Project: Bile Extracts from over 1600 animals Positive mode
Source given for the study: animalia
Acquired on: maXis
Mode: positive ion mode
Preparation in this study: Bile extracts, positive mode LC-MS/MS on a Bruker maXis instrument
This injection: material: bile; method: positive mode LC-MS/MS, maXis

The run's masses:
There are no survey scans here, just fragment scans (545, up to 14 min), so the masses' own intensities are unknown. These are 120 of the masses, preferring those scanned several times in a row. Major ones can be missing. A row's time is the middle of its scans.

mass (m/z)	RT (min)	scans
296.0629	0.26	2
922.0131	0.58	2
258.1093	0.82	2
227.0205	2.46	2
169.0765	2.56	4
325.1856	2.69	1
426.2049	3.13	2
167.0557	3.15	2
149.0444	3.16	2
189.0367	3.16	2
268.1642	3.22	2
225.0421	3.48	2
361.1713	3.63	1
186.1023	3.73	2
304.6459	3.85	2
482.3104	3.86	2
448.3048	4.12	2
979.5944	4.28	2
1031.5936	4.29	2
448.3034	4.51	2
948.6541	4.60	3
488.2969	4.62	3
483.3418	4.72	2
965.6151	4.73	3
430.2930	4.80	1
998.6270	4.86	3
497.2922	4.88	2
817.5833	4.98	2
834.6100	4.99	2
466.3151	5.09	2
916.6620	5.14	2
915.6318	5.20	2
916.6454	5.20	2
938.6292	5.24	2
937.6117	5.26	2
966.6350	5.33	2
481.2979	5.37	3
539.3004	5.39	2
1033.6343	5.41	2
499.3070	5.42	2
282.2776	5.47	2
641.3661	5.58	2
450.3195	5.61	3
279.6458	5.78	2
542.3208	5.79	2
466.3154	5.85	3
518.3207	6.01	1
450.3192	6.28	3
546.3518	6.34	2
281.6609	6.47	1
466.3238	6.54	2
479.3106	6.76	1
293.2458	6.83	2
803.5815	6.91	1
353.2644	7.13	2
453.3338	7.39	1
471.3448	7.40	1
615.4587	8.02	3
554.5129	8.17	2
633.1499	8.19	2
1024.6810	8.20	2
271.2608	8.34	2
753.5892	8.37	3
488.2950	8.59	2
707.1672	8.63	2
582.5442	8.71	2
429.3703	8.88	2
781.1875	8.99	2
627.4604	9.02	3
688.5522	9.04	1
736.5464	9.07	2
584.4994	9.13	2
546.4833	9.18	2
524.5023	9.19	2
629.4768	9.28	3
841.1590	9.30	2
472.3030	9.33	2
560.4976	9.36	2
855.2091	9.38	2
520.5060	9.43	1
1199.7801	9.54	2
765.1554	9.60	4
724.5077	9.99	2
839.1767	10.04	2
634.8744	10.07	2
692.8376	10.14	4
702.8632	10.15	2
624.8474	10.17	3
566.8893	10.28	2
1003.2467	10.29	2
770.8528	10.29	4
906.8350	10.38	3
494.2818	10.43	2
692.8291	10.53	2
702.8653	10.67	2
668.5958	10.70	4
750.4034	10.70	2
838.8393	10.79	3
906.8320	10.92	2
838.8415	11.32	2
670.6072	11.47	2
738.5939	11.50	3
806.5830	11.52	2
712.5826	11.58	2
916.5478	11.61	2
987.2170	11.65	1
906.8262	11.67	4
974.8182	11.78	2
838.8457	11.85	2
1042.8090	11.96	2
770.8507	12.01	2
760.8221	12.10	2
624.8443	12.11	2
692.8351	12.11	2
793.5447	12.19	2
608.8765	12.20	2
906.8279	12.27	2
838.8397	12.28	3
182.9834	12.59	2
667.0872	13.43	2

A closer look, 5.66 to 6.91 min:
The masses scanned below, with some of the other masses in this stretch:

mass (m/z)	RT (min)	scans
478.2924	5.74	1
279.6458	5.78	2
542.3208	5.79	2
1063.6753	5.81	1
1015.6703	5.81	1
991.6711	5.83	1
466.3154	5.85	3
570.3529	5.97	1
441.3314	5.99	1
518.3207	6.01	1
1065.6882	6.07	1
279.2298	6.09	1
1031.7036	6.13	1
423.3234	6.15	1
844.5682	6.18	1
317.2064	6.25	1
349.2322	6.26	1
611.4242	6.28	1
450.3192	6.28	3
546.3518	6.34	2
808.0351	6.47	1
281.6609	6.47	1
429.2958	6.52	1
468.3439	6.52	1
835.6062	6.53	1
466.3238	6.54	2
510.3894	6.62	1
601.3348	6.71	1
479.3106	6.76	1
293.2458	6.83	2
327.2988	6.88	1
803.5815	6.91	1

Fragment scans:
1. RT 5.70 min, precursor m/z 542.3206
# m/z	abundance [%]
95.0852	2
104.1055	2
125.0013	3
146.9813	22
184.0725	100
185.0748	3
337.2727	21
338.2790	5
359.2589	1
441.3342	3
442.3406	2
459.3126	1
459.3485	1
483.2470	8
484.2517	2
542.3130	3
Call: Best ion formula, uncertain: C26H50NNaO7P+.
Annotated peaks: 483.2470 = C23H41NaO7P+ (C3H9N lost); 146.9813 = C2H5NaO4P+

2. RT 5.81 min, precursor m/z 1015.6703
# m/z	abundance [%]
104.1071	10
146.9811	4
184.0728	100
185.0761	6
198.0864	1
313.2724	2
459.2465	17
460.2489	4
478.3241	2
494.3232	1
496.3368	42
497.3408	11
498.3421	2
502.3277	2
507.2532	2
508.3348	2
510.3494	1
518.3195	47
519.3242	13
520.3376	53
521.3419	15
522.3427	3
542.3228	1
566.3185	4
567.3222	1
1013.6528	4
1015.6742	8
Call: A weak lead: LPC 17:1, C25H50NO7P, [2M+H]+. This ion alone may not settle the call.
Annotated peaks: 1015.6742 = C50H101N2O14P2+ (precursor); 184.0728 = C5H15NO4P+; 104.1071 = C5H14NO+

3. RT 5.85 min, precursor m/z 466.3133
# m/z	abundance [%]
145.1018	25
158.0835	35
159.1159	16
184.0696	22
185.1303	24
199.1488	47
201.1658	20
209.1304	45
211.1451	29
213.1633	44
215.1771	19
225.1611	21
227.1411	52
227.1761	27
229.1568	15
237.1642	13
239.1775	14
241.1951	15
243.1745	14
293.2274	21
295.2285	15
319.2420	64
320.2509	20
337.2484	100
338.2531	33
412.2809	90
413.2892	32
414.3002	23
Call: [M+H]+ of C26H43NO6, probably glycocholic acid, CC(CCC(=O)NCC(=O)O)C1CCC2C3C(O)CC4CC(O)CCC4(C)C3CC(O)C12C. Likely class: Steroids and steroid derivatives.
Candidates for C26H43NO6 [M+H]+, with the chance of each: glycocholic acid, CC(CCC(=O)NCC(=O)O)C1CCC2C3C(O)CC4CC(O)CCC4(C)C3CC(O)C12C 0.87; something else 0.13
Annotated peaks: 413.2892 = C23H41O6+ (C3H3N lost); 319.2420 = C24H31+; 295.2285 = C18H31O3+; 243.1745 = C17H23O+; 241.1951 = C18H25+; 239.1775 = C18H23+; 237.1642 = C18H21+; 229.1568 = C16H21O+; 227.1411 = C16H19O+; 215.1771 = C16H23+; 213.1633 = C16H21+; 209.1304 = C16H17+; 199.1488 = C15H19+; 159.1159 = C12H15+; 145.1018 = C11H13+

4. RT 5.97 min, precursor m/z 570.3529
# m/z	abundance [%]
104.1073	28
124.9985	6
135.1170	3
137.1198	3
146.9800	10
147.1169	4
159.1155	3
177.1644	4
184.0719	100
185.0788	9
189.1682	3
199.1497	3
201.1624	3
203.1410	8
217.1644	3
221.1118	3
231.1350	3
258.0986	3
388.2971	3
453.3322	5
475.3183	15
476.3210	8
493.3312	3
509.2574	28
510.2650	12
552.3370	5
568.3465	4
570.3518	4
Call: Likely formula C30H52NO7P ([M+H]+, ion C30H53NO7P+). Likely class: Glycerophospholipids. A better scan would help confirm this.
Annotated peaks: 475.3183 = C25H48O6P+ (C5H5NO lost); 203.1410 = C14H19O+; 185.0788 = C9H13O4+; 184.0719 = C5H15NO4P+; 124.9985 = C2H6O4P+; 104.1073 = C5H14NO+

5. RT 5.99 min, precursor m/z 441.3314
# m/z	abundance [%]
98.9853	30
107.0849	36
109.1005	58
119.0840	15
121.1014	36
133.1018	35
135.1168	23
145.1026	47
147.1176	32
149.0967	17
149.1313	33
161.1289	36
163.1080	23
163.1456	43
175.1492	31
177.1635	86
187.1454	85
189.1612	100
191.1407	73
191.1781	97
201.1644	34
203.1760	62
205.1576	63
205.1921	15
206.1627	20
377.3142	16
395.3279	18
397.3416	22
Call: Best ion formula, uncertain: C29H45O3+.
Annotated peaks: 395.3279 = C28H43O+ (CH2O2 lost); 205.1576 = C14H21O+; 201.1644 = C15H21+; 191.1781 = C14H23+; 177.1635 = C13H21+; 175.1492 = C13H19+; 149.1313 = C11H17+; 149.0967 = C10H13O+; 147.1176 = C11H15+; 135.1168 = C10H15+; 133.1018 = C10H13+; 121.1014 = C9H13+; 119.0840 = C9H11+; 109.1005 = C8H13+; 107.0849 = C8H11+

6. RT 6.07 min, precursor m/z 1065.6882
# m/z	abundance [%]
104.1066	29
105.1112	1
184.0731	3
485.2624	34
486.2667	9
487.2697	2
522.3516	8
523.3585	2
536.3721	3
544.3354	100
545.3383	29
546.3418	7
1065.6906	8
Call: Ion formula C52H104N2NaO14P2+; adduct and structure open. Much of the strong signal is not assigned to this ion.

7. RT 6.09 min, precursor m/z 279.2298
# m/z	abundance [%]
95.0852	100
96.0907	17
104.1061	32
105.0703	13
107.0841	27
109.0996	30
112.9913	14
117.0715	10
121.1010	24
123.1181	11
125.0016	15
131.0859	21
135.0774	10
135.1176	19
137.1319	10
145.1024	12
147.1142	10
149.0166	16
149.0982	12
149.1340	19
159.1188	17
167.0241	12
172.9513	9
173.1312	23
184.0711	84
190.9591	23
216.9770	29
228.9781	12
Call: By mass alone: 121.1010 C9H13+, 105.0703 C8H9+, 95.0852 C7H11+. No confident formula. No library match.

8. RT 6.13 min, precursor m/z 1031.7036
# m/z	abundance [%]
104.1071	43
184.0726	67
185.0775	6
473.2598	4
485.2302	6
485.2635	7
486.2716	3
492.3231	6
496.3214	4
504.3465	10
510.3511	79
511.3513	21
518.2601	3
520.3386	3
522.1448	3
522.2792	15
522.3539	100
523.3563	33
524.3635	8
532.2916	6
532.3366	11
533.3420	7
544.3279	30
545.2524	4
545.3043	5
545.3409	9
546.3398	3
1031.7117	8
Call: Best ion formula, uncertain: C49H106N2NaO14P2+. This ion alone may not settle the call.
Annotated peaks: 104.1071 = C5H14NO+

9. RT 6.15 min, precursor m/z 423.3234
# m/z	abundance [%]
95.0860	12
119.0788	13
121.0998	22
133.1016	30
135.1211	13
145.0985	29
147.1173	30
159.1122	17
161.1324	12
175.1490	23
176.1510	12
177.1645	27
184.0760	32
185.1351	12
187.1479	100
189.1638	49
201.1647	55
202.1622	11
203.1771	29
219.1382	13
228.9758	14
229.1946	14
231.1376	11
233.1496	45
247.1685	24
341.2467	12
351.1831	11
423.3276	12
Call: By mass alone: 161.1324 C12H17+, 147.1173 C11H15+, 133.1016 C10H13+, 95.0860 C7H11+. No confident formula. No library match.

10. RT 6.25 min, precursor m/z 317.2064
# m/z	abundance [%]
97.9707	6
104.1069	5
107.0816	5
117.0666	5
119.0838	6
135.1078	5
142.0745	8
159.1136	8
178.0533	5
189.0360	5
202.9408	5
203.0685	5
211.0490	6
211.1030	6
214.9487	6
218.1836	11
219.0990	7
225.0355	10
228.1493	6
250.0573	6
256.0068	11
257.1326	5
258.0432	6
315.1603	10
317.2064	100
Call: Best ion formula, uncertain: C18H30NaO3+. A better scan would help confirm this.

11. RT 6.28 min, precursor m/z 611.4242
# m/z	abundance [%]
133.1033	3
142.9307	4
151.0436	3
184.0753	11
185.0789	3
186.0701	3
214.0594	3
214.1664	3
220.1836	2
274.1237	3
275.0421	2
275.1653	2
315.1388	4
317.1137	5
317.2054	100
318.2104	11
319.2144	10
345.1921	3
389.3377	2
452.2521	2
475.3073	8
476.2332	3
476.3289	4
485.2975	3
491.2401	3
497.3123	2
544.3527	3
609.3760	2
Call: Best ion formula, uncertain: C36H60NaO6+. This ion alone may not settle the call.
Annotated peaks: 475.3073 = C28H43O6+; 317.2054 = C18H30NaO3+

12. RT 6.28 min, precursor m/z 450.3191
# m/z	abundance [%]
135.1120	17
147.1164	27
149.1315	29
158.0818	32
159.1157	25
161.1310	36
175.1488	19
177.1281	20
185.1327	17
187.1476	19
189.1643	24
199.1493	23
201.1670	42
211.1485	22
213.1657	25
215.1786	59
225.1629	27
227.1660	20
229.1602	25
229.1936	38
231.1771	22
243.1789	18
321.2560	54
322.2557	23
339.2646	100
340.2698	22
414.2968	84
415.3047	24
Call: [M+H]+ of C26H43NO5, probably Glycoursodeoxycholic acid, CC(CCC(=O)NCC(=O)O)C1CCC2C3C(O)CC4CC(O)CCC4(C)C3CCC12C. Likely class: Steroids and steroid derivatives.
Candidates for C26H43NO5 [M+H]+, with the chance of each: Glycoursodeoxycholic acid, CC(CCC(=O)NCC(=O)O)C1CCC2C3C(O)CC4CC(O)CCC4(C)C3CCC12C 0.80; glycodeoxycholic acid, CC(CCC(=O)NCC(=O)O)C1CCC2C3CCC4CC(O)CCC4(C)C3CC(O)C12C 0.03; something else 0.17
Annotated peaks: 414.2968 = C26H40NO3+ (2 H2O lost); 339.2646 = C24H35O+; 322.2557 = C16H36NO5+; 321.2560 = C24H33+; 229.1936 = C17H25+; 229.1602 = C16H21O+; 225.1629 = C17H21+; 215.1786 = C16H23+; 211.1485 = C16H19+; 199.1493 = C15H19+; 189.1643 = C14H21+; 187.1476 = C14H19+; 185.1327 = C14H17+; 177.1281 = C12H17O+; 175.1488 = C13H19+; 161.1310 = C12H17+; 159.1157 = C12H15+; 158.0818 = C7H12NO3+; 149.1315 = C11H17+; 147.1164 = C11H15+

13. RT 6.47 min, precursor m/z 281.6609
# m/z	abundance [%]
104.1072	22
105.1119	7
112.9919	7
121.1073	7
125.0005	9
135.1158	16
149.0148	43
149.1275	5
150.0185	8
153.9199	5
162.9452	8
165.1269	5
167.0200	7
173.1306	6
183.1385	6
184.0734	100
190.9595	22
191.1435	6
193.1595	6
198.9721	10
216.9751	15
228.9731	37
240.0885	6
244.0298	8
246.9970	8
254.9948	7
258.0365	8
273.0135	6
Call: No confident formula. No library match.

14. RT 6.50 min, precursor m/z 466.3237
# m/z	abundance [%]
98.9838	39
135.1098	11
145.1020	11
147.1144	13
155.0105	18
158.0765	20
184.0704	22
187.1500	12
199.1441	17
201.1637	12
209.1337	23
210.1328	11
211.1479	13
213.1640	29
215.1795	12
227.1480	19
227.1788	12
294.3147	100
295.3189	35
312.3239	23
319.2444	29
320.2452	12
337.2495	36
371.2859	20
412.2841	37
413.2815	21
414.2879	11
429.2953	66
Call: Best ion formula, uncertain: C23H49NO6P+. A better scan would help confirm this.
Annotated peaks: 413.2815 = C23H42O4P+ (2 H2O + NH3 lost); 412.2841 = C19H43NO6P+ (C4H6 lost); 337.2495 = C17H38O4P+; 312.3239 = C20H42NO+; 294.3147 = C20H40N+; 227.1788 = C17H23+; 215.1795 = C16H23+; 213.1640 = C16H21+; 211.1479 = C16H19+; 209.1337 = C16H17+; 201.1637 = C15H21+; 155.0105 = C3H8O5P+; 145.1020 = C11H13+; 98.9838 = H4O4P+

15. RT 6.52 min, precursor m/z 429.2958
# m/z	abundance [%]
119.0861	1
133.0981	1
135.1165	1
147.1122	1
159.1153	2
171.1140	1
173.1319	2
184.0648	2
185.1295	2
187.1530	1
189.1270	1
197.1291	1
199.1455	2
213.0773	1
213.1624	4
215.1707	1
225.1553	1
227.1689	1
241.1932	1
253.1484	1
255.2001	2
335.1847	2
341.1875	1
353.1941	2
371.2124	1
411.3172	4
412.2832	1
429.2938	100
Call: By mass alone: 135.1165 C10H15+, 119.0861 C9H11+. No confident formula. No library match.

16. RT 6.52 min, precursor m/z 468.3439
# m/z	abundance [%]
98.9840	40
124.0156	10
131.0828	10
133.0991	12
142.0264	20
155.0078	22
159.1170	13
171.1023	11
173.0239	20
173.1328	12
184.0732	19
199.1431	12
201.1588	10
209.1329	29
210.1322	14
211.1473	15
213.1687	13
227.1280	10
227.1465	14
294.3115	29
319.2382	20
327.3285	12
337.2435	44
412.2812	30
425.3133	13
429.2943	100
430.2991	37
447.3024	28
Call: Best ion formula, uncertain: C23H51NO6P+.

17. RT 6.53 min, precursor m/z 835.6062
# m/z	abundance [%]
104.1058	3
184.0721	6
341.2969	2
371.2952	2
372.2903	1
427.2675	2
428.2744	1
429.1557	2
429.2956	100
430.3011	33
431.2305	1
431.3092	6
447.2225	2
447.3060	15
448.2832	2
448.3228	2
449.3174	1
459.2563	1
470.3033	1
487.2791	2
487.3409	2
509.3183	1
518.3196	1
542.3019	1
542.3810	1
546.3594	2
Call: Best ion formula, uncertain: C50H84NaO8+. Likely class: Steroids and steroid derivatives.
Annotated peaks: 431.3092 = C25H44NaO4+

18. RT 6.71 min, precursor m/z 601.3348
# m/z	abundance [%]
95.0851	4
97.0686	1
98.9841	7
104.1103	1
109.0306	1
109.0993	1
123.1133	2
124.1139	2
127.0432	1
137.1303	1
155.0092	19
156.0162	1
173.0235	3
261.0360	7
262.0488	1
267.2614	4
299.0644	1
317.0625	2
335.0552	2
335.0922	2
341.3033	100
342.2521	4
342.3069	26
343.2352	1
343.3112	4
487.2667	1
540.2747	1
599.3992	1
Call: Likely the lipid LPI 18:0 (C27H53O12P, [M+H]+).
Annotated peaks: 341.3033 = C21H41O3+; 261.0360 = C6H14O9P+; 155.0092 = C3H8O5P+; 98.9841 = H4O4P+

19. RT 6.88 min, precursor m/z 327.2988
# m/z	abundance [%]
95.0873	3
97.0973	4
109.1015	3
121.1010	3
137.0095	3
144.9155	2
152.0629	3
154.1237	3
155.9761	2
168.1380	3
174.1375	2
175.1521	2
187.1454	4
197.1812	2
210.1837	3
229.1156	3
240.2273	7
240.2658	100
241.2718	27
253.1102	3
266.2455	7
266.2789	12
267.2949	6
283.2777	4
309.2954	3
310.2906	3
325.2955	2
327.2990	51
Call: Ranked ion formulas (unconfirmed): C19H39N2O2+, score 0.21. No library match.

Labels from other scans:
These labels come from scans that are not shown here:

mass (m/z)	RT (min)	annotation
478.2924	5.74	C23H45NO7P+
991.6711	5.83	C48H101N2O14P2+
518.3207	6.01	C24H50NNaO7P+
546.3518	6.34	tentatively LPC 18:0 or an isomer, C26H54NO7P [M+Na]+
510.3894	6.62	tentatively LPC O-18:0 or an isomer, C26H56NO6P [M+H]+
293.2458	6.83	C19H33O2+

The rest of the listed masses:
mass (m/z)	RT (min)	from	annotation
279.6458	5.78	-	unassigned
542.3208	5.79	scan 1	tentatively C26H50NNaO7P+
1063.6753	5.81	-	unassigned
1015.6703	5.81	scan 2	tentatively LPC 17:1, C25H50NO7P [2M+H]+
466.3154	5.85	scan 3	likely glycocholic acid, C26H43NO6 [M+H]+
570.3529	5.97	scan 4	probably C30H52NO7P [M+H]+
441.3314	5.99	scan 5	tentatively C29H45O3+
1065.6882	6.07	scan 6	probably C52H104N2NaO14P2+ (the spectrum may be mixed)
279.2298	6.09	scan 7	unassigned
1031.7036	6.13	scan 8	tentatively C49H106N2NaO14P2+
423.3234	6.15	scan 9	unassigned
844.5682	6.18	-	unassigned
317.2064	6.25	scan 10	tentatively C18H30NaO3+
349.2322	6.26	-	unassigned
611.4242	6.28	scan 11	tentatively C36H60NaO6+
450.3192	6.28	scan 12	likely Glycoursodeoxycholic acid, C26H43NO5 [M+H]+
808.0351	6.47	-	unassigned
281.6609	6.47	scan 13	unassigned
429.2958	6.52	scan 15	unassigned
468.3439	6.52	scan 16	tentatively C23H51NO6P+
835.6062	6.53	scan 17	tentatively C50H84NaO8+
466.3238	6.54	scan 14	tentatively C23H49NO6P+
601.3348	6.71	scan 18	likely LPI 18:0, C27H53O12P [M+H]+
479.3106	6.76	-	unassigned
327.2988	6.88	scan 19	unassigned
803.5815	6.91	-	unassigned